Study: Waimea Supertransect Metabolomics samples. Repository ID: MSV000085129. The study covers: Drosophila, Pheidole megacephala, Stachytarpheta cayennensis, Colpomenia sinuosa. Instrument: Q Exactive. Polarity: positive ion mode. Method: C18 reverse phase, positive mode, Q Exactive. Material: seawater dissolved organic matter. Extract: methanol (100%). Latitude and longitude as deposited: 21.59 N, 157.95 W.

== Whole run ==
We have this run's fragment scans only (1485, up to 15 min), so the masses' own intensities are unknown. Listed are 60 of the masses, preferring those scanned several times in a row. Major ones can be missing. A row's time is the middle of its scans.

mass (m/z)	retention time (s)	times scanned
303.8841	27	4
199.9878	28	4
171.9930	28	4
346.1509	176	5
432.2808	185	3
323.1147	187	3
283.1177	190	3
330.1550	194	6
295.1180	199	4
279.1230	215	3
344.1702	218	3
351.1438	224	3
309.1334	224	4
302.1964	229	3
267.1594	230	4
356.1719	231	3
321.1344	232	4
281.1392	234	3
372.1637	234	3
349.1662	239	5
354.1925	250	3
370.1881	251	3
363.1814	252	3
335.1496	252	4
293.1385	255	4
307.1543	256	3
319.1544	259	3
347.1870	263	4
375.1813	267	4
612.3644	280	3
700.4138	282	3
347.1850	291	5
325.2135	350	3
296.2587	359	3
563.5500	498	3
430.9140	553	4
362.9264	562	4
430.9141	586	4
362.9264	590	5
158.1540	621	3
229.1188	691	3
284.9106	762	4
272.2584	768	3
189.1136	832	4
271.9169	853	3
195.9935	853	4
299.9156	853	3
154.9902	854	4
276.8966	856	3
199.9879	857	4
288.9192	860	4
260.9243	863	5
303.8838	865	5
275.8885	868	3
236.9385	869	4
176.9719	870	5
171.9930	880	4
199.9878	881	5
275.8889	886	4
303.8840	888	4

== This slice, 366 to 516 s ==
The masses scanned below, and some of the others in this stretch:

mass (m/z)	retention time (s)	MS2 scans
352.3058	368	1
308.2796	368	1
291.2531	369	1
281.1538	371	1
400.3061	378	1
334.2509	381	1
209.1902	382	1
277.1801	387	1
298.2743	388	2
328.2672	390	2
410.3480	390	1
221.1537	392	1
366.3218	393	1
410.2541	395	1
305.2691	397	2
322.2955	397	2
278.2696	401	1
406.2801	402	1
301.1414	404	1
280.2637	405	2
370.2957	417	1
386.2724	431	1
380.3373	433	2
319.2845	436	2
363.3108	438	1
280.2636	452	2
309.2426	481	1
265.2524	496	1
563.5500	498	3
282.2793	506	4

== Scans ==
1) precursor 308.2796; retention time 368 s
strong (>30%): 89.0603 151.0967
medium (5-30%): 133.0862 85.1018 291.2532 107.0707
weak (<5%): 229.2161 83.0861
[M+NH4]+ of C16H34O4; a weak lead is 2-[2-(2-decoxyethoxy)ethoxy]ethanol, CCCCCCCCCCOCCOCCOCCO or something close to it. Confidence 0.56. Likely class: Organooxygen compounds.
Fragment ions:
m/z 85.1018 C6H13+
m/z 107.0707 C4H11O3+
m/z 151.0967 C6H15O4+
m/z 291.2532 C16H35O4+ loss of NH3

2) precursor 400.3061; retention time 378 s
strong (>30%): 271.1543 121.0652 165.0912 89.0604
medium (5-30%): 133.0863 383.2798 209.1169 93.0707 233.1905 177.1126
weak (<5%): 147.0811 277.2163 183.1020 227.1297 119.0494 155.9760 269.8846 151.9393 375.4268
[M+NH4]+ of C22H38O5, probably Triton X-45(n=4), CC(C)(C)CC(C)(C)c1ccc(OCCOCCOCCOCCO)cc1. Confidence 0.79. Likely class: Benzene and substituted derivatives.
Fragment ions:
m/z 93.0707 C7H9+
m/z 121.0652 C8H9O+
m/z 147.0811 C10H11O+
m/z 165.0912 C10H13O2+
m/z 271.1543 C14H23O5+ (*c1ccc(OCCOCCOCCOCCO)cc1)
m/z 383.2798 C22H39O5+ loss of NH3
Ranked candidates for C22H38O5 [M+NH4]+:
Triton X-45(n=4), CC(C)(C)CC(C)(C)c1ccc(OCCOCCOCCOCCO)cc1 0.79
something else 0.21

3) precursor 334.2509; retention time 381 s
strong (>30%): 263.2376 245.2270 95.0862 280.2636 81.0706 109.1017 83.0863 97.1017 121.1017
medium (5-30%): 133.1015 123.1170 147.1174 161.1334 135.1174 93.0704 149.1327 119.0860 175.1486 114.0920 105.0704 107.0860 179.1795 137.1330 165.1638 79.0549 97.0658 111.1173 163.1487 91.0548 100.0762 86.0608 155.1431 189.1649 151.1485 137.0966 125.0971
Ranked ion formulas (unconfirmed): C17H37NO3P+ 0.84. The first would be C17H36NO3P as [M+H]+. Under C17H37NO3P+: assigned product ions: 189.1649 C14H21+, 179.1795 C13H23+, 175.1486 C13H19+, 165.1638 C12H21+, 163.1487 C12H19+, 161.1334 C12H17+, 151.1485 C11H19+, 149.1327 C11H17+, 147.1174 C11H15+, 137.1330 C10H17+, 135.1174 C10H15+, 133.1015 C10H13+, 123.1170 C9H15+, 121.1017 C9H13+, 119.0860 C9H11+, 111.1173 C8H15+, 109.1017 C8H13+, 107.0860 C8H11+, 105.0704 C8H9+, 97.1017 C7H13+, 95.0862 C7H11+, 93.0704 C7H9+, 91.0548 C7H7+, 83.0863 C6H11+, 81.0706 C6H9+, 79.0549 C6H7+.

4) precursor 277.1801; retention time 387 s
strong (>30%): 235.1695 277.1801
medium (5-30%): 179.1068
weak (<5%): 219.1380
Likely formula C17H24O3 ([M+H]+, ion C17H25O3+). Confidence 0.74.
Fragment ions:
m/z 179.1068 C11H15O2+ loss of C6H10O
m/z 235.1695 C15H23O2+ loss of C2H2O
m/z 277.1801 precursor
Ranked candidates for C17H24O3 [M+H]+:
(3,6-ditert-butyl-2-formylphenyl) acetate, CC(=O)Oc1c(C(C)(C)C)ccc(C(C)(C)C)c1C=O 0.09
(2,6-ditert-butyl-4-formylphenyl) acetate, CC(=O)Oc1c(C(C)(C)C)cc(C=O)cc1C(C)(C)C 0.04
CC(=O)OC=C1C=C(C(C)(C)C)C(=O)C(C(C)(C)C)=C1 0.03
something else 0.84

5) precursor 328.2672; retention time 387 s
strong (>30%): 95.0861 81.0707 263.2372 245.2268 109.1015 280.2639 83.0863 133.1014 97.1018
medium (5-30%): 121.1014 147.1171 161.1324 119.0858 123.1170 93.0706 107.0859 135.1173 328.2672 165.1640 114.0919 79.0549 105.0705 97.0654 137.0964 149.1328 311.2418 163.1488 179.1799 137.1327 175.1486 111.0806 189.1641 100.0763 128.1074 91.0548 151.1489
Ranked ion formulas (unconfirmed): C19H38NOS+ 0.59. The first would be C19H37NOS as [M+H]+. Under C19H38NOS+: peaks explained: 311.2418 C19H35OS+, 280.2639 C18H34NO+, 263.2372 C18H31O+, 245.2268 C18H29+, 179.1799 C13H23+, 175.1486 C13H19+, 165.1640 C12H21+, 163.1488 C12H19+, 161.1324 C12H17+, 151.1489 C11H19+, 149.1328 C11H17+, 147.1171 C11H15+, 137.1327 C10H17+, 137.0964 C9H13O+, 135.1173 C10H15+, 133.1014 C10H13+, 128.1074 C7H14NO+, 123.1170 C9H15+, 121.1014 C9H13+, 119.0858 C9H11+, 114.0919 C6H12NO+, 111.0806 C7H11O+, 109.1015 C8H13+, 107.0859 C8H11+, 105.0705 C8H9+, 100.0763 C5H10NO+, 97.1018 C7H13+, 97.0654 C6H9O+, 95.0861 C7H11+, 93.0706 C7H9+, 91.0548 C7H7+, 83.0863 C6H11+, 81.0707 C6H9+, 79.0549 C6H7+. Neutral losses: NH3 to 311.2418, CH4S to 280.2639.

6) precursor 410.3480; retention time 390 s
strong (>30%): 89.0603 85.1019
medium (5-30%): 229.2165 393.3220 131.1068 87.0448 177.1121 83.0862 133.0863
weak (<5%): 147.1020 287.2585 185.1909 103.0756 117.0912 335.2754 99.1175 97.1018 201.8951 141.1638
[M+NH4]+ of C21H44O6; a weak lead is 2-[2-[2-[2-(2-undecoxyethoxy)ethoxy]ethoxy]ethoxy]ethanol, CCCCCCCCCCCOCCOCCOCCOCCOCCO or something close to it. Confidence 0.51. Likely class: Organooxygen compounds.
Fragment ions:
m/z 83.0862 C6H11+
m/z 85.1019 C6H13+
m/z 87.0448 C4H7O2+
m/z 131.1068 C7H15O2+
m/z 147.1020 C7H15O3+
m/z 393.3220 C21H45O6+ loss of NH3

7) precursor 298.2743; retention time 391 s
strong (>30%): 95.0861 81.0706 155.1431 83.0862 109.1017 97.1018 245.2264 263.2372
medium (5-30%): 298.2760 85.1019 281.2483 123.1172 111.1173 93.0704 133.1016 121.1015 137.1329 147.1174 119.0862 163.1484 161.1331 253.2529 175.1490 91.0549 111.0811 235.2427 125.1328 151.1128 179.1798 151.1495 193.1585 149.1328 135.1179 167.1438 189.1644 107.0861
The ion is C18H36NO2+. Confidence 1.00.
Fragment ions:
m/z 81.0706 C6H9+
m/z 83.0862 C6H11+
m/z 85.1019 C6H13+
m/z 91.0549 C7H7+
m/z 93.0704 C7H9+
m/z 95.0861 C7H11+
m/z 97.1018 C7H13+
m/z 107.0861 C8H11+
m/z 109.1017 C8H13+
m/z 111.0811 C7H11O+
m/z 111.1173 C8H15+
m/z 119.0862 C9H11+
m/z 121.1015 C9H13+
m/z 123.1172 C9H15+
m/z 125.1328 C9H17+
m/z 133.1016 C10H13+
m/z 135.1179 C10H15+
m/z 137.1329 C10H17+
m/z 147.1174 C11H15+
m/z 149.1328 C11H17+
m/z 151.1128 C10H15O+
m/z 151.1495 C11H19+
m/z 155.1431 C10H19O+
m/z 161.1331 C12H17+
m/z 163.1484 C12H19+
m/z 167.1438 C11H19O+
m/z 179.1798 C13H23+
m/z 235.2427 C17H31+ loss of CH5NO2
m/z 245.2264 C18H29+ loss of 2 H2O + NH3
m/z 253.2529 C17H33O+ loss of CH3NO
m/z 263.2372 C18H31O+ loss of H2O + NH3
m/z 281.2483 C18H33O2+ loss of NH3
m/z 298.2760 precursor

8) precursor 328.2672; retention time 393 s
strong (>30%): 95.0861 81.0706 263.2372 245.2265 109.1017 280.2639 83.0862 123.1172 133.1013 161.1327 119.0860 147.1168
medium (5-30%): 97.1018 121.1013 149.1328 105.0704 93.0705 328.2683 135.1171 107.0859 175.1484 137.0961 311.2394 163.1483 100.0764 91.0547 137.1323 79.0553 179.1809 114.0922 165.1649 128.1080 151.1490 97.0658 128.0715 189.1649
Ranked ion formulas (unconfirmed): C19H38NOS+ 0.59. The first would be C19H37NOS as [M+H]+. Under C19H38NOS+: assigned product ions: 280.2639 C18H34NO+, 263.2372 C18H31O+, 245.2265 C18H29+, 179.1809 C13H23+, 175.1484 C13H19+, 165.1649 C12H21+, 163.1483 C12H19+, 161.1327 C12H17+, 151.1490 C11H19+, 149.1328 C11H17+, 147.1168 C11H15+, 137.1323 C10H17+, 137.0961 C9H13O+, 135.1171 C10H15+, 133.1013 C10H13+, 128.1080 C7H14NO+, 123.1172 C9H15+, 121.1013 C9H13+, 119.0860 C9H11+, 114.0922 C6H12NO+, 109.1017 C8H13+, 107.0859 C8H11+, 105.0704 C8H9+, 100.0764 C5H10NO+, 97.1018 C7H13+, 97.0658 C6H9O+, 95.0861 C7H11+, 93.0705 C7H9+, 91.0547 C7H7+, 83.0862 C6H11+, 81.0706 C6H9+, 79.0553 C6H7+. Neutral losses: CH4S to 280.2639.

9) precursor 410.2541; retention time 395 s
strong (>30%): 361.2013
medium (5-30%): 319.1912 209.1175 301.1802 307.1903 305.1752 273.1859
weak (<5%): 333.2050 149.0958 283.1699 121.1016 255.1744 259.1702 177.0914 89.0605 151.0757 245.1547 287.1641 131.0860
The ion is C22H36NO6+. Confidence 0.91.
Fragment ions:
m/z 209.1175 C12H17O3+
m/z 273.1859 C18H25O2+
m/z 301.1802 C19H25O3+
m/z 305.1752 C18H25O4+
m/z 307.1903 C18H27O4+
m/z 319.1912 C19H27O4+ loss of C3H9NO2
m/z 361.2013 C21H29O5+
Ranked candidates for C22H32O6 [M+NH4]+:
COC(=O)C=C1CCC2C(C(=O)CC3C2(C)CCC(O)C3(C)C(=O)OC)C1C 0.14
COC(=O)C=C1CCC2C(C(=O)C(O)C3C(C)(C(=O)OC)CCCC23C)C1C 0.09
COC(=O)CC(C)C(=O)CC1C(C)=CC(=O)C2C(C)(C(=O)OC)CCCC12C 0.04
something else 0.73

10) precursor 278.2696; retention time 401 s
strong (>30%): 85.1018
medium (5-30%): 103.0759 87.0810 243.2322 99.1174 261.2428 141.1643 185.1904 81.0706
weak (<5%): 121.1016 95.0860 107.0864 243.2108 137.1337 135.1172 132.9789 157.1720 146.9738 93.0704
Likely formula C15H32O3 ([M+NH4]+, ion C15H36NO3+). Confidence 0.84.
Fragment ions:
m/z 81.0706 C6H9+
m/z 85.1018 C6H13+
m/z 87.0810 C5H11O+
m/z 95.0860 C7H11+
m/z 99.1174 C7H15+
m/z 103.0759 C5H11O2+
m/z 121.1016 C9H13+
m/z 141.1643 C10H21+
m/z 185.1904 C12H25O+
m/z 243.2322 C15H31O2+ loss of H2O + NH3
m/z 261.2428 C15H33O3+ loss of NH3
Ranked candidates for C15H32O3 [M+NH4]+:
CCCCCCCCCCOCCOCC(C)O (in silico) 0.19
something else 0.81

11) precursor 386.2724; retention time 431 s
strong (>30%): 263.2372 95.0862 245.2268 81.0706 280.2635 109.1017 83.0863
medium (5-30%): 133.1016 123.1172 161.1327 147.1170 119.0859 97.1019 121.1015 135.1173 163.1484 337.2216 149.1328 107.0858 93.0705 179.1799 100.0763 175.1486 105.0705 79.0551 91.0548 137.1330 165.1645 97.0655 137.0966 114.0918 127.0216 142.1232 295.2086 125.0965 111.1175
Ion C21H40NO3S+; neutral C21H39NO3S, RDBE 3; structure open.
Fragment ions:
m/z 79.0551 C6H7+
m/z 81.0706 C6H9+
m/z 83.0863 C6H11+
m/z 91.0548 C7H7+
m/z 93.0705 C7H9+
m/z 95.0862 C7H11+
m/z 97.0655 C6H9O+
m/z 97.1019 C7H13+
m/z 100.0763 C5H10NO+
m/z 105.0705 C8H9+
m/z 107.0858 C8H11+
m/z 109.1017 C8H13+
m/z 111.1175 C8H15+
m/z 114.0918 C6H12NO+
m/z 119.0859 C9H11+
m/z 121.1015 C9H13+
m/z 123.1172 C9H15+
m/z 125.0965 C8H13O+
m/z 127.0216 C6H7OS+
m/z 133.1016 C10H13+
m/z 135.1173 C10H15+
m/z 137.0966 C9H13O+
m/z 137.1330 C10H17+
m/z 142.1232 C8H16NO+
m/z 147.1170 C11H15+
m/z 149.1328 C11H17+
m/z 161.1327 C12H17+
m/z 163.1484 C12H19+
m/z 165.1645 C12H21+
m/z 175.1486 C13H19+
m/z 179.1799 C13H23+
m/z 245.2268 C18H29+
m/z 263.2372 C18H31O+
m/z 280.2635 C18H34NO+
m/z 337.2216 C20H33O2S+

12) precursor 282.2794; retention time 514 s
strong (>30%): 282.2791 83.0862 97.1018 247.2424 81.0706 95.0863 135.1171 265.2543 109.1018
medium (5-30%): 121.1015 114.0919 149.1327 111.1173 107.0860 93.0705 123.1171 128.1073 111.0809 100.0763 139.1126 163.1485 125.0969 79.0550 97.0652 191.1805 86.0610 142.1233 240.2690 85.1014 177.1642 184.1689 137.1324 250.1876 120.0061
A weak lead: FA 18:1 amide, C18H35NO, [M+H]+. Confidence 0.52.
Fragment ions:
m/z 79.0550 C6H7+
m/z 81.0706 C6H9+
m/z 83.0862 C6H11+
m/z 85.1014 C6H13+
m/z 86.0610 C4H8NO+
m/z 93.0705 C7H9+
m/z 95.0863 C7H11+
m/z 97.0652 C6H9O+
m/z 97.1018 C7H13+
m/z 100.0763 C5H10NO+
m/z 107.0860 C8H11+
m/z 109.1018 C8H13+
m/z 111.0809 C7H11O+
m/z 111.1173 C8H15+
m/z 114.0919 C6H12NO+
m/z 121.1015 C9H13+
m/z 123.1171 C9H15+
m/z 125.0969 C8H13O+
m/z 128.1073 C7H14NO+
m/z 135.1171 C10H15+
m/z 137.1324 C10H17+
m/z 139.1126 C9H15O+
m/z 142.1233 C8H16NO+
m/z 149.1327 C11H17+
m/z 240.2690 C16H34N+ loss of C2H2O
m/z 247.2424 C18H31+ loss of H2O + NH3
m/z 265.2543 C18H33O+ loss of NH3
m/z 282.2791 precursor

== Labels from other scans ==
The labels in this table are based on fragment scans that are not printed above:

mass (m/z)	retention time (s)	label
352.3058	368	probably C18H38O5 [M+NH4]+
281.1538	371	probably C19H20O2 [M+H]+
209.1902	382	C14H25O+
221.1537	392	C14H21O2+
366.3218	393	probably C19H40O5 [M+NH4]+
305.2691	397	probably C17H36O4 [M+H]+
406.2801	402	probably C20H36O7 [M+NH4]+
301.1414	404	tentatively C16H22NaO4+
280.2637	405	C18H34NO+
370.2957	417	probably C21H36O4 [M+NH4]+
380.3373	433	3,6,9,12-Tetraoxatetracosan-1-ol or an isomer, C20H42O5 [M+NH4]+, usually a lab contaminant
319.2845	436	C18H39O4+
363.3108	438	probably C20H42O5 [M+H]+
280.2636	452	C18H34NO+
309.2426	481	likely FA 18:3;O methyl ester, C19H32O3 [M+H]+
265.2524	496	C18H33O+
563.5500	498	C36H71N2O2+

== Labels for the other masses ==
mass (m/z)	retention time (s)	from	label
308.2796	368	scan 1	tentatively 2-[2-(2-decoxyethoxy)ethoxy]ethanol or an isomer, C16H34O4 [M+NH4]+, usually a lab contaminant
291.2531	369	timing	probably [M+H]+ of the molecule that gives 308.2796 (tentatively 2-[2-(2-decoxyethoxy)ethoxy]ethanol or an isomer), usually a lab contaminant
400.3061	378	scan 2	likely Triton X-45(n=4), C22H38O5 [M+NH4]+, usually a lab contaminant
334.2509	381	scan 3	no label
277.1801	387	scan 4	probably C17H24O3 [M+H]+
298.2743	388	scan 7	C18H36NO2+
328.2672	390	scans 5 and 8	no label
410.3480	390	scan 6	tentatively 2-[2-[2-[2-(2-undecoxyethoxy)ethoxy]ethoxy]ethoxy]ethanol or an isomer, C21H44O6 [M+NH4]+, usually a lab contaminant
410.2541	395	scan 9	C22H36NO6+
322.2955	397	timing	probably [M+NH4]+ of the molecule that gives 305.2691 (C17H36O4)
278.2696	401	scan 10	probably C15H32O3 [M+NH4]+
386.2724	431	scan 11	C21H40NO3S+
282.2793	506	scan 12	tentatively FA 18:1 amide, C18H35NO [M+H]+, usually a lab contaminant

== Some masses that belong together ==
- At 368 s, 2 masses probably come from one molecule, tentatively 2-[2-(2-decoxyethoxy)ethoxy]ethanol or an isomer (C16H34O4), usually a lab contaminant: 308.2796 [M+NH4]+ and 291.2531 [M+H]+.
- At 397 s, 2 masses probably come from one molecule, C17H36O4: 305.2691 [M+H]+ and 322.2955 [M+NH4]+.